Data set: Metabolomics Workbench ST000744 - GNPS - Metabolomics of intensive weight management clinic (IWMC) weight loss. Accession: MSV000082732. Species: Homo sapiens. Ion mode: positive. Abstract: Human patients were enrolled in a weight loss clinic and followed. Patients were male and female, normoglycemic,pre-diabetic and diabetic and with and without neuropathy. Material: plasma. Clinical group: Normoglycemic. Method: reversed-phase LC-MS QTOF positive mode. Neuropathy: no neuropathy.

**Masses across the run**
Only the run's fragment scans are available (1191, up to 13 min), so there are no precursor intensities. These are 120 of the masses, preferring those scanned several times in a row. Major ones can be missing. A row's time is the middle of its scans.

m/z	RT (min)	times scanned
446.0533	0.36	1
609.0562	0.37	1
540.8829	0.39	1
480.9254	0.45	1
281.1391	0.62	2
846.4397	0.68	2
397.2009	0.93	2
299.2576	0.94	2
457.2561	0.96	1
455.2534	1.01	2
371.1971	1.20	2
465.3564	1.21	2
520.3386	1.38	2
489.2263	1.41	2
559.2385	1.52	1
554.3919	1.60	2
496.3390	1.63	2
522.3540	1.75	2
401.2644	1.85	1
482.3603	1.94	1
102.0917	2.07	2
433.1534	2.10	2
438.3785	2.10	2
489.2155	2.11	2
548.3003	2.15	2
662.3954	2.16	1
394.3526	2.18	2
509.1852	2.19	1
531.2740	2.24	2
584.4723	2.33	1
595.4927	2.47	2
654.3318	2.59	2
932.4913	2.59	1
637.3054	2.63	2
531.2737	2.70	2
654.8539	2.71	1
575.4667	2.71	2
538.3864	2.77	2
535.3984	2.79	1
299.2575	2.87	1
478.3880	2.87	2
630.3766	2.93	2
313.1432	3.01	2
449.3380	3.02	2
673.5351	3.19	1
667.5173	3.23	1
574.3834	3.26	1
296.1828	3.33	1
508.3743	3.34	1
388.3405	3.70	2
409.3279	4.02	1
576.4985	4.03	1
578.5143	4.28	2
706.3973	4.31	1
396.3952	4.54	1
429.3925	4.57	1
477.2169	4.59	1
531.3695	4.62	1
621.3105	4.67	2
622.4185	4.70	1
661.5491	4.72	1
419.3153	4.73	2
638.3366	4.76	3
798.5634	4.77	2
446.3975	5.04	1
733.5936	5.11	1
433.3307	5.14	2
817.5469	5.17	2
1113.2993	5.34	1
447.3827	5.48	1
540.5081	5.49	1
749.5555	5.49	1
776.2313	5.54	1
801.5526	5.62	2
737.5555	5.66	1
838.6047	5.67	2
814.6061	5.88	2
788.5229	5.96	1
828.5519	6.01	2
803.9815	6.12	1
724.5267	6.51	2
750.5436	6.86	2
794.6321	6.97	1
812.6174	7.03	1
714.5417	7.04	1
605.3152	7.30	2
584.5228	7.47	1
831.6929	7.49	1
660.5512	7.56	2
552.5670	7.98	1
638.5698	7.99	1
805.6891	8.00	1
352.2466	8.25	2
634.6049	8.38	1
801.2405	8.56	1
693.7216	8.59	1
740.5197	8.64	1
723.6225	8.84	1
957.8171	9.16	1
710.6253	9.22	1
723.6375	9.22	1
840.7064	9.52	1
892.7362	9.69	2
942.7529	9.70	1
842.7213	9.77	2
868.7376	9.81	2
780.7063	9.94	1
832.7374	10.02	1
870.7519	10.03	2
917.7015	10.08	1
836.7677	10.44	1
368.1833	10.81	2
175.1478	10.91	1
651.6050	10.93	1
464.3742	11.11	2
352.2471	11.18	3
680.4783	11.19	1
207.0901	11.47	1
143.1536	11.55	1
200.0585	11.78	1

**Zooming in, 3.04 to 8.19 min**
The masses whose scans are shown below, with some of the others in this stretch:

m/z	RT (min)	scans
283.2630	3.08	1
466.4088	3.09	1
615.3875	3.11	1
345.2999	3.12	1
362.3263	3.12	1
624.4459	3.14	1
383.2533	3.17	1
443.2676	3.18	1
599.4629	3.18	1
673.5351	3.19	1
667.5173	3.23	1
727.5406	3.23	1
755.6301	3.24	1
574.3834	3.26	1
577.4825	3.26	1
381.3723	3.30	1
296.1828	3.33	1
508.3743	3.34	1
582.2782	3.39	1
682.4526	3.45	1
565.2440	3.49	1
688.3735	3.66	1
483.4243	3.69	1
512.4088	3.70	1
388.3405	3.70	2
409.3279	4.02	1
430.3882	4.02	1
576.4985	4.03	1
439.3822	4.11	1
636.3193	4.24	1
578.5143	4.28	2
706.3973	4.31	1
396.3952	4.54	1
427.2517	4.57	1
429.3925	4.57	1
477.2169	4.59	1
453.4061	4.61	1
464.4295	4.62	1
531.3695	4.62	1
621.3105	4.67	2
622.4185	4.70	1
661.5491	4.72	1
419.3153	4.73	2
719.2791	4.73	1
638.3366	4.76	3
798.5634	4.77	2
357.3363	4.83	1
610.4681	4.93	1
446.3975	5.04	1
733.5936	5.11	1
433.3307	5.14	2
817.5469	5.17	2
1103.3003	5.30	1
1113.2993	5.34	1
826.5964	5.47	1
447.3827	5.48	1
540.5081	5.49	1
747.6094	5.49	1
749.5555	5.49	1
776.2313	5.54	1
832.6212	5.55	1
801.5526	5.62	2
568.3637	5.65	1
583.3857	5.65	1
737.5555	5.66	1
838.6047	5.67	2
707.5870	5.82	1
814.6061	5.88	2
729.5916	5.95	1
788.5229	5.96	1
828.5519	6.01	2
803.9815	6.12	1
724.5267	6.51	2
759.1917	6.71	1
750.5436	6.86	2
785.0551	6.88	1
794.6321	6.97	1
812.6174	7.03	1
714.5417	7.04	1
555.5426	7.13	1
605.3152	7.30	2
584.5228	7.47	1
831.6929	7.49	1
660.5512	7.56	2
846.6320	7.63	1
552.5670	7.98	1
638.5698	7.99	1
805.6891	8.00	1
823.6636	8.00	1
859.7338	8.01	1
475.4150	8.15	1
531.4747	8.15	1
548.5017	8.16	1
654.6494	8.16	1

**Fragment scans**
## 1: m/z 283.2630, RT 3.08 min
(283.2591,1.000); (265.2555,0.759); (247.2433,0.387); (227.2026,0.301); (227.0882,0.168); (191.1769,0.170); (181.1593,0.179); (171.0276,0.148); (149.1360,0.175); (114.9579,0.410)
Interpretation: Losses from the precursor: 2 H2O to 247.2433. No confident formula. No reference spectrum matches.

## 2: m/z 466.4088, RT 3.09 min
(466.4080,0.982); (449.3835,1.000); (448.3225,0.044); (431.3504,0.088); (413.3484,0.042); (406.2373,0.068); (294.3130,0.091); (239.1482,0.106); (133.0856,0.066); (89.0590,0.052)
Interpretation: [M+NH4]+ of C25H52O6; a weak lead is CCCCCCCCCCCCCCCOCCOCCOCCOCCOCCO or something close to it. Likely class: Organooxygen compounds.
Annotated peaks:
- 466.4080 C25H56NO6+ precursor
- 449.3835 C25H53O6+
- 239.1482 C10H23O6+

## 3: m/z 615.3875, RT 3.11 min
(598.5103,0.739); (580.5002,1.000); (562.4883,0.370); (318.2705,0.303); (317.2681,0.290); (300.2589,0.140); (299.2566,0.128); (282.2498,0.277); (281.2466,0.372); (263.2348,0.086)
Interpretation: Best ion formula, uncertain: C34H56NaO8+. This ion alone may not settle the call.

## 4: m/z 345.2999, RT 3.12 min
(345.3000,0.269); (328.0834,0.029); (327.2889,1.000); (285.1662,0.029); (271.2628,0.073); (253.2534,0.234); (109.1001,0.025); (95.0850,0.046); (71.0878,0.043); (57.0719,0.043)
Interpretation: The ion is C20H41O4+. Likely class: Glycerolipids.
Annotated peaks:
- 345.3000 C20H41O4+ precursor
- 327.2889 C20H39O3+
- 271.2628 C17H35O2+
- 253.2534 C17H33O+
- 95.0850 C7H11+

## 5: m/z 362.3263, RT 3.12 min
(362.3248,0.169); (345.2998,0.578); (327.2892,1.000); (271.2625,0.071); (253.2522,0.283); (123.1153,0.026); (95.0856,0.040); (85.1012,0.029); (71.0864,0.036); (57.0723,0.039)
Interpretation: Probably MG 17:0, C20H40O4, as [M+NH4]+.
Annotated peaks:
- 362.3248 C20H44NO4+ precursor
- 345.2998 C20H41O4+
- 327.2892 C20H39O3+
- 271.2625 C17H35O2+
- 253.2522 C17H33O+

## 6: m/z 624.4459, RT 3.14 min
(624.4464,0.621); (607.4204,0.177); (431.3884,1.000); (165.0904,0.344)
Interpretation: Likely formula C35H58O8 ([M+NH4]+, ion C35H62NO8+). Likely class: Prenol lipids.
Possible structures for C35H58O8 [M+NH4]+ (probability):
- 0.23 Cc1c(C)c2c(c(C)c1OC1OC(C(=O)O)C(O)C(O)C1O)CCC(C)(CCCC(C)CCCC(C)CCCC(C)C)O2 (in silico)
- 0.77 something else
Annotated peaks:
- 624.4464 C35H62NO8+ precursor
- 607.4204 C35H59O8+
- 431.3884 C29H51O2+
- 165.0904 C10H13O2+

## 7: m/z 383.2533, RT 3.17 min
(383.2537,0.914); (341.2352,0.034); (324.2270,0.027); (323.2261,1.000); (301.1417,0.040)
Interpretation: Appears at about the same time as scan 5, and the two masses fit one molecule, C20H40O4, as [M+NH4]+ there and [M+K]+ here. The ion is then C20H40KO4+.

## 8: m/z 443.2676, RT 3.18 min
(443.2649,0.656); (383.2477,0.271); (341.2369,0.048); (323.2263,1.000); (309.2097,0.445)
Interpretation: Losses from the precursor: C2H4O2 to 383.2477. Formula candidates: C21H39N4O4S+, score 0.23. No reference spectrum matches.

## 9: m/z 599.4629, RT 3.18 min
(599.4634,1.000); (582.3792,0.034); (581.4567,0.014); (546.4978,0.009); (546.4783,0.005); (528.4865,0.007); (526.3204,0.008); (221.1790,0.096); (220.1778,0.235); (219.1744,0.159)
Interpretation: Best ion formula, uncertain: C36H64NaO5+. This ion alone may not settle the call.

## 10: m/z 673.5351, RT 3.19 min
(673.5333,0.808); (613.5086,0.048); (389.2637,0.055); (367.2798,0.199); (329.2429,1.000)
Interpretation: Formula candidates: C37H73N2O8+, score 0.27. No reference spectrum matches.

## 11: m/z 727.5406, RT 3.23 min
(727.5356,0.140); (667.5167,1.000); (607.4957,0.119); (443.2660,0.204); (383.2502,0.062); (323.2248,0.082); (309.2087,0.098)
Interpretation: Formula candidates: C38H81O8P2+, score 0.11. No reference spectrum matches.

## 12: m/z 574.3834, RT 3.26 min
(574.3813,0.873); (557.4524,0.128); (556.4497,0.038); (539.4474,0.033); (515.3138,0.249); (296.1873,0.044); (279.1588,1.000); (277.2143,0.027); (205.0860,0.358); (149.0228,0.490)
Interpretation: Likely formula C28H58NO7P ([M+Na]+, ion C28H58NNaO7P+). Likely class: Glycerophospholipids.
Annotated peaks:
- 574.3813 C28H58NNaO7P+ precursor
- 279.1588 C16H23O4+
- 205.0860 C12H13O3+
- 149.0228 C8H5O3+

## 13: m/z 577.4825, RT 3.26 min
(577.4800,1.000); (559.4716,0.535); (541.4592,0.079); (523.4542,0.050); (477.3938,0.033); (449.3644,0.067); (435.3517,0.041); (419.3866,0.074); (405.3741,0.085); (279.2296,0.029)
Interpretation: Best ion formula, uncertain: C36H65O5+.
Annotated peaks:
- 577.4800 C36H65O5+ precursor
- 559.4716 C36H63O4+
- 541.4592 C36H61O3+
- 477.3938 C30H53O4+
- 449.3644 C28H49O4+
- 419.3866 C28H51O2+
- 405.3741 C27H49O2+

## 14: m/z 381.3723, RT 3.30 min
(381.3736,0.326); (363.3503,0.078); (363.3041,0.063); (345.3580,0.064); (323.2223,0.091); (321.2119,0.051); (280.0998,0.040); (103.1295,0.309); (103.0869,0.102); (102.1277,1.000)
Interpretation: By mass alone: 103.0869 C4H11N2O+, 102.1277 C6H16N+. No confident formula. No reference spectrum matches.

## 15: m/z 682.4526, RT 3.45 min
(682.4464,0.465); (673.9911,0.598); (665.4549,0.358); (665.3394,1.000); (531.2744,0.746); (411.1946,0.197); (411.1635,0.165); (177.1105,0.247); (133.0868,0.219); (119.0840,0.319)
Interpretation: No confident formula. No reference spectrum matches.

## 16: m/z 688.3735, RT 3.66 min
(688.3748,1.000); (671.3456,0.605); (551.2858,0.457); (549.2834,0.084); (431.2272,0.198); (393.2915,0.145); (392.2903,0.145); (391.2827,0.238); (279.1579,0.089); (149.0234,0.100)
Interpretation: Losses from the precursor: NH3 to 671.3456. Formula candidates: C41H49F3N3O3+, score 0.09. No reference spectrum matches.

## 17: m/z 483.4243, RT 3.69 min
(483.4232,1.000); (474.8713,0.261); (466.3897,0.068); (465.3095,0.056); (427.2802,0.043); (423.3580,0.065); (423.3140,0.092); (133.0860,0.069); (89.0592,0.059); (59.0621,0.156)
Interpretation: By mass alone: 133.0860 C6H13O3+, 89.0592 C4H9O2+. Commonly read as 133.0860 (polyethylene glycol unit), 89.0592 (polyethylene glycol unit), though other structures fit. No confident formula. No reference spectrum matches.

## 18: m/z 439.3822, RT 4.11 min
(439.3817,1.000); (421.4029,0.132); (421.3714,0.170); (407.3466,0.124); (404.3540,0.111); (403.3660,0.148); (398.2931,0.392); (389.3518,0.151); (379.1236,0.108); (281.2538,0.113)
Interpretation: Losses from the precursor: H2O to 421.3714. No confident formula. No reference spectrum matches.

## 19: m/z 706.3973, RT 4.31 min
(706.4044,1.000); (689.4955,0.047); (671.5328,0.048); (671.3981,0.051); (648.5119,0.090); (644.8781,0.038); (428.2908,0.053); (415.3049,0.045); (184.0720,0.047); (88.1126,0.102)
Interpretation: By mass alone: 88.1126 C5H14N+. No confident formula. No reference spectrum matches.

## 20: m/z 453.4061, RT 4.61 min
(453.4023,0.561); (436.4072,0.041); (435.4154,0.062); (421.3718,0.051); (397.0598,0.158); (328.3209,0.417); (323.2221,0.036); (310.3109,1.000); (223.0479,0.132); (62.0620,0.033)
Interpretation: Formula candidates: C27H53N2O3+, score 0.26. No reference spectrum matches.

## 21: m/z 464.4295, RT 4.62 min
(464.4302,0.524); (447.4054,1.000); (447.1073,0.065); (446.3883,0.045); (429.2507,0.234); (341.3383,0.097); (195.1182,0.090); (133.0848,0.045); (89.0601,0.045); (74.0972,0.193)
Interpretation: Losses from the precursor: NH3 to 447.4054. By mass alone: 74.0972 C4H12N+. No confident formula. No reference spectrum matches.

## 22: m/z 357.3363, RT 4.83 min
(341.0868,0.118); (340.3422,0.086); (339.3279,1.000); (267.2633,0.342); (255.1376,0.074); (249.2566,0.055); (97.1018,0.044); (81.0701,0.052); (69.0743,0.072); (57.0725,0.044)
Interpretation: The ion is C22H45O3+. A better scan would help confirm this.

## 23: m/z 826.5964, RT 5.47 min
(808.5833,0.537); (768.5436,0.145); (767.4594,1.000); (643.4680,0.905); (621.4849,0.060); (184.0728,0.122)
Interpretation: Best ion formula, uncertain: C46H85NO9P+. A better scan would help confirm this.
Annotated peaks:
- 808.5833 C46H83NO8P+
- 643.4680 C36H68O7P+
- 621.4849 C34H70O7P+
- 184.0728 C5H15NO4P+

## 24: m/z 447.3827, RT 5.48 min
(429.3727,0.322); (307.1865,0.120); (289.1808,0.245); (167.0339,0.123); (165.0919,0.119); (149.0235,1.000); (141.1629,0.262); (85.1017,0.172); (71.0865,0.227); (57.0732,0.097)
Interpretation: Losses from the precursor: H2O to 429.3727. By mass alone: 165.0919 C10H13O2+, 141.1629 C10H21+, 85.1017 C6H13+. No confident formula. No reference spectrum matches.

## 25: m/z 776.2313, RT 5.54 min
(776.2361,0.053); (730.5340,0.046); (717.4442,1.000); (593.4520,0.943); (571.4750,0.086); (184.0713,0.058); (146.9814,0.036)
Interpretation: Reads as siloxane background ion. A better scan would help confirm this.

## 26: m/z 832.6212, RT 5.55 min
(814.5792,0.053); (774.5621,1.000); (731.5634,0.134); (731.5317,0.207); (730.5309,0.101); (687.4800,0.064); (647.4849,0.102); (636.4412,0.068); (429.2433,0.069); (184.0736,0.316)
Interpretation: Best ion formula, uncertain: C49H87NO7P+.

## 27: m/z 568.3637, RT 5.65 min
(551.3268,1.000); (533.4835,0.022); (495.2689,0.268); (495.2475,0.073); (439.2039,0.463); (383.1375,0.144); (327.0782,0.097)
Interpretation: Formula candidates: C31H54NO6S+, score 0.14. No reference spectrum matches.

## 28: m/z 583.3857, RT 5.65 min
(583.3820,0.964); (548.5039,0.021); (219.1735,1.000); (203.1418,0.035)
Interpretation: Best ion formula, uncertain: C33H51N4O5+.
Possible structures for C33H47N3O5 [M+NH4]+ (probability):
- 0.46 CC(C)(C)c1cc(Cn2c(=O)[nH]c(=O)n(Cc3cc(C(C)(C)C)c(O)c(C(C)(C)C)c3)c2=O)cc(C(C)(C)C)c1O
- 0.54 something else
Annotated peaks:
- 583.3820 C33H51N4O5+ precursor
- 219.1735 C15H23O+

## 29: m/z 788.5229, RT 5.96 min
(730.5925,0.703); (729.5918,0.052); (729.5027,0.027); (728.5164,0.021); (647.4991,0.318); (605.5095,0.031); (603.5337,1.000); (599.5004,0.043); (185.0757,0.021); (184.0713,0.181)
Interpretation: Best ion formula, uncertain: C45H75NO8P+. A better scan would help confirm this.

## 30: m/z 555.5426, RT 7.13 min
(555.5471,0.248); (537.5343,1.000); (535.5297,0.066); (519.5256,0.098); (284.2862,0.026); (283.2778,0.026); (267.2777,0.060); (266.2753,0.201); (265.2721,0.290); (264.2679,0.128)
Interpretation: Losses from the precursor: H2O to 537.5343. Formula candidates: C34H71N2O3+, score 0.81. Top candidate: [M+H]+ of C34H70N2O3. If C34H71N2O3+: assigned product ions: 537.5343 C34H69N2O2+, 519.5256 C34H67N2O+, 264.2679 C18H34N+. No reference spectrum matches.

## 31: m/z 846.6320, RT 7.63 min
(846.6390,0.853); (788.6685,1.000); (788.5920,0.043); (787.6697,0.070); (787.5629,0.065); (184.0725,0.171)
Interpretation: Best ion formula, uncertain: C48H90NNaO7P+. A better scan would help confirm this.

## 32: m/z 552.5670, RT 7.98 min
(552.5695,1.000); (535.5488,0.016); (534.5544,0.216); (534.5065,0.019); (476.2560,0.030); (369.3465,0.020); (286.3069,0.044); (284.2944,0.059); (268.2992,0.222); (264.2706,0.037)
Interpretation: Best ion formula, uncertain: C36H74NO2+. A better scan would help confirm this.

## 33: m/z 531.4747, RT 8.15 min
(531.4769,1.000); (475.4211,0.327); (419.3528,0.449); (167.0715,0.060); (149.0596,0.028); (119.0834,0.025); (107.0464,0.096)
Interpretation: Best ion formula, uncertain: C35H63O3+. This ion alone may not settle the call.

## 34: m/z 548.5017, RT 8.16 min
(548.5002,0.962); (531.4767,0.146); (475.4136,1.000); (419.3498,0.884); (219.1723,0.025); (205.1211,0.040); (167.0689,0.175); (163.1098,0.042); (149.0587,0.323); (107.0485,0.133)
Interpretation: [M+NH4]+ of C35H62O3; probably Irganox 1076, CCCCCCCCCCCCCCCCCCOC(=O)CCc1cc(C(C)(C)C)c(O)c(C(C)(C)C)c1 or a near isomer. Likely class: Fatty Acyls.
Annotated peaks:
- 548.5002 C35H66NO3+ precursor
- 531.4767 C35H63O3+
- 475.4136 C31H55O3+
- 419.3498 C27H47O3+
- 149.0587 C9H9O2+
- 107.0485 C7H7O+

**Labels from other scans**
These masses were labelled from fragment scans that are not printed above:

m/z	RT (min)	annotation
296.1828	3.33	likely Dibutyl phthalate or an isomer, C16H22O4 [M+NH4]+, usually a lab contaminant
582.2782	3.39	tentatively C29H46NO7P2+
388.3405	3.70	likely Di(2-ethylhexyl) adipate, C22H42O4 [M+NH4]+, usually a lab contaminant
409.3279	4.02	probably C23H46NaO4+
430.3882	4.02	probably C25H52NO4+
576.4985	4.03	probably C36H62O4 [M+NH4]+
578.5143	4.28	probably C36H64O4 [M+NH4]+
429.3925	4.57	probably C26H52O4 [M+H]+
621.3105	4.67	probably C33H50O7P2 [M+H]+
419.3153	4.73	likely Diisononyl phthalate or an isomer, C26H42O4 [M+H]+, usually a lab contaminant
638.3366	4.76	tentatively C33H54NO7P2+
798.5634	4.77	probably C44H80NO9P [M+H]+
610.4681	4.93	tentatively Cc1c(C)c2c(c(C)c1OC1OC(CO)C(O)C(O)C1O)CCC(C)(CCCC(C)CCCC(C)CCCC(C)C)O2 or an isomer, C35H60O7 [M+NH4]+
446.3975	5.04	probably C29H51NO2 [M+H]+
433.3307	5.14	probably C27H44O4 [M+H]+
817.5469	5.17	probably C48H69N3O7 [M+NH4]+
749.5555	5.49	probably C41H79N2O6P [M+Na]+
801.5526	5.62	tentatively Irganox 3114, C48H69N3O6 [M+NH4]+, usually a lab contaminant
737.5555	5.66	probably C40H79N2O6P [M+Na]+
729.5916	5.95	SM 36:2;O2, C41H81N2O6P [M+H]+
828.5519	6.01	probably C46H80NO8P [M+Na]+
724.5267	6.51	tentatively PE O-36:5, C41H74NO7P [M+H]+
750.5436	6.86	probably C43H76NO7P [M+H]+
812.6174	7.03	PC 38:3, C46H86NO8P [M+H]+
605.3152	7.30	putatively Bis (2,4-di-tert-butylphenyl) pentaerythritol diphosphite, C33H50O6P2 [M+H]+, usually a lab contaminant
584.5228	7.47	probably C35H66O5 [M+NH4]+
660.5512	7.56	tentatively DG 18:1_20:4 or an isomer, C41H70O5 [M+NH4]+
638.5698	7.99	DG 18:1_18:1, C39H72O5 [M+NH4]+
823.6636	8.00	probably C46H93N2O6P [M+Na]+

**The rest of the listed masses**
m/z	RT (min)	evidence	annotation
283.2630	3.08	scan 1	no label
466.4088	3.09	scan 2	tentatively CCCCCCCCCCCCCCCOCCOCCOCCOCCOCCO or an isomer, C25H52O6 [M+NH4]+, usually a lab contaminant
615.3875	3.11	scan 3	tentatively C34H56NaO8+
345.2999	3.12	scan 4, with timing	probably [M+H]+ of the molecule that gives 362.3263 (likely MG 17:0)
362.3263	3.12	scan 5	likely MG 17:0, C20H40O4 [M+NH4]+
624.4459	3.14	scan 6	probably C35H58O8 [M+NH4]+
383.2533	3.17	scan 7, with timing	probably [M+K]+ of the molecule that gives 362.3263 (likely MG 17:0)
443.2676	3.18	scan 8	no label
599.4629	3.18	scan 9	tentatively C36H64NaO5+
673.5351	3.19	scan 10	no label
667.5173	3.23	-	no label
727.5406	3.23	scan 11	no label
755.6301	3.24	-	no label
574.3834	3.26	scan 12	probably C28H58NO7P [M+Na]+
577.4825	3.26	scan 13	tentatively C36H65O5+
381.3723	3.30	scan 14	no label
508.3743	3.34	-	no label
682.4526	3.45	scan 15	no label
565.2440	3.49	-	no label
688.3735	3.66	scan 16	no label
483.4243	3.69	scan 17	no label
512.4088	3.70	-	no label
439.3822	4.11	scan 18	no label
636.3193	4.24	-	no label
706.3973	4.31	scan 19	no label
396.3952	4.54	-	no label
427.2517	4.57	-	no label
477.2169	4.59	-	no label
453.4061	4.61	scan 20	no label
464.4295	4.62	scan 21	no label
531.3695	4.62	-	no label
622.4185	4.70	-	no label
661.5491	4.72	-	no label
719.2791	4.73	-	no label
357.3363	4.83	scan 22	probably C22H45O3+
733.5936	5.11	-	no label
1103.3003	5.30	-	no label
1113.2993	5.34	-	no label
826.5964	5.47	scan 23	tentatively C46H85NO9P+
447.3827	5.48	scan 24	no label
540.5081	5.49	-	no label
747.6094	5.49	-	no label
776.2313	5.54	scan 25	probably a siloxane background ion
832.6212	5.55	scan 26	tentatively C49H87NO7P+
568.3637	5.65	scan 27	no label
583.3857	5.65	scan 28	tentatively C33H51N4O5+
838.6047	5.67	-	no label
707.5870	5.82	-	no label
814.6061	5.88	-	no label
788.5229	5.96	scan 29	tentatively C45H75NO8P+
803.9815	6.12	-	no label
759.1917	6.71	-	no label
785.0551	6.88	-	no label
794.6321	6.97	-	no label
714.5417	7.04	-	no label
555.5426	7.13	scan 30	no label
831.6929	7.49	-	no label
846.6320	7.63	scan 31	tentatively C48H90NNaO7P+
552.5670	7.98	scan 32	tentatively C36H74NO2+
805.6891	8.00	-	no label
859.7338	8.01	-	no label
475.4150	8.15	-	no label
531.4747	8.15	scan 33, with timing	probably [M+H]+ of the molecule that gives 548.5017 (likely Irganox 1076 or an isomer), usually a lab contaminant
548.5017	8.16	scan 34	likely Irganox 1076 or an isomer, C35H62O3 [M+NH4]+, usually a lab contaminant
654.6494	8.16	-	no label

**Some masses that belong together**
- At 3.12 min, 3 masses probably come from one molecule, likely MG 17:0 (C20H40O4): 362.3263 [M+NH4]+, 345.2999 [M+H]+ and 383.2533 [M+K]+.
- At 8.16 min, 2 masses probably come from one molecule, likely Irganox 1076 or an isomer (C35H62O3), usually a lab contaminant: 548.5017 [M+NH4]+ and 531.4747 [M+H]+.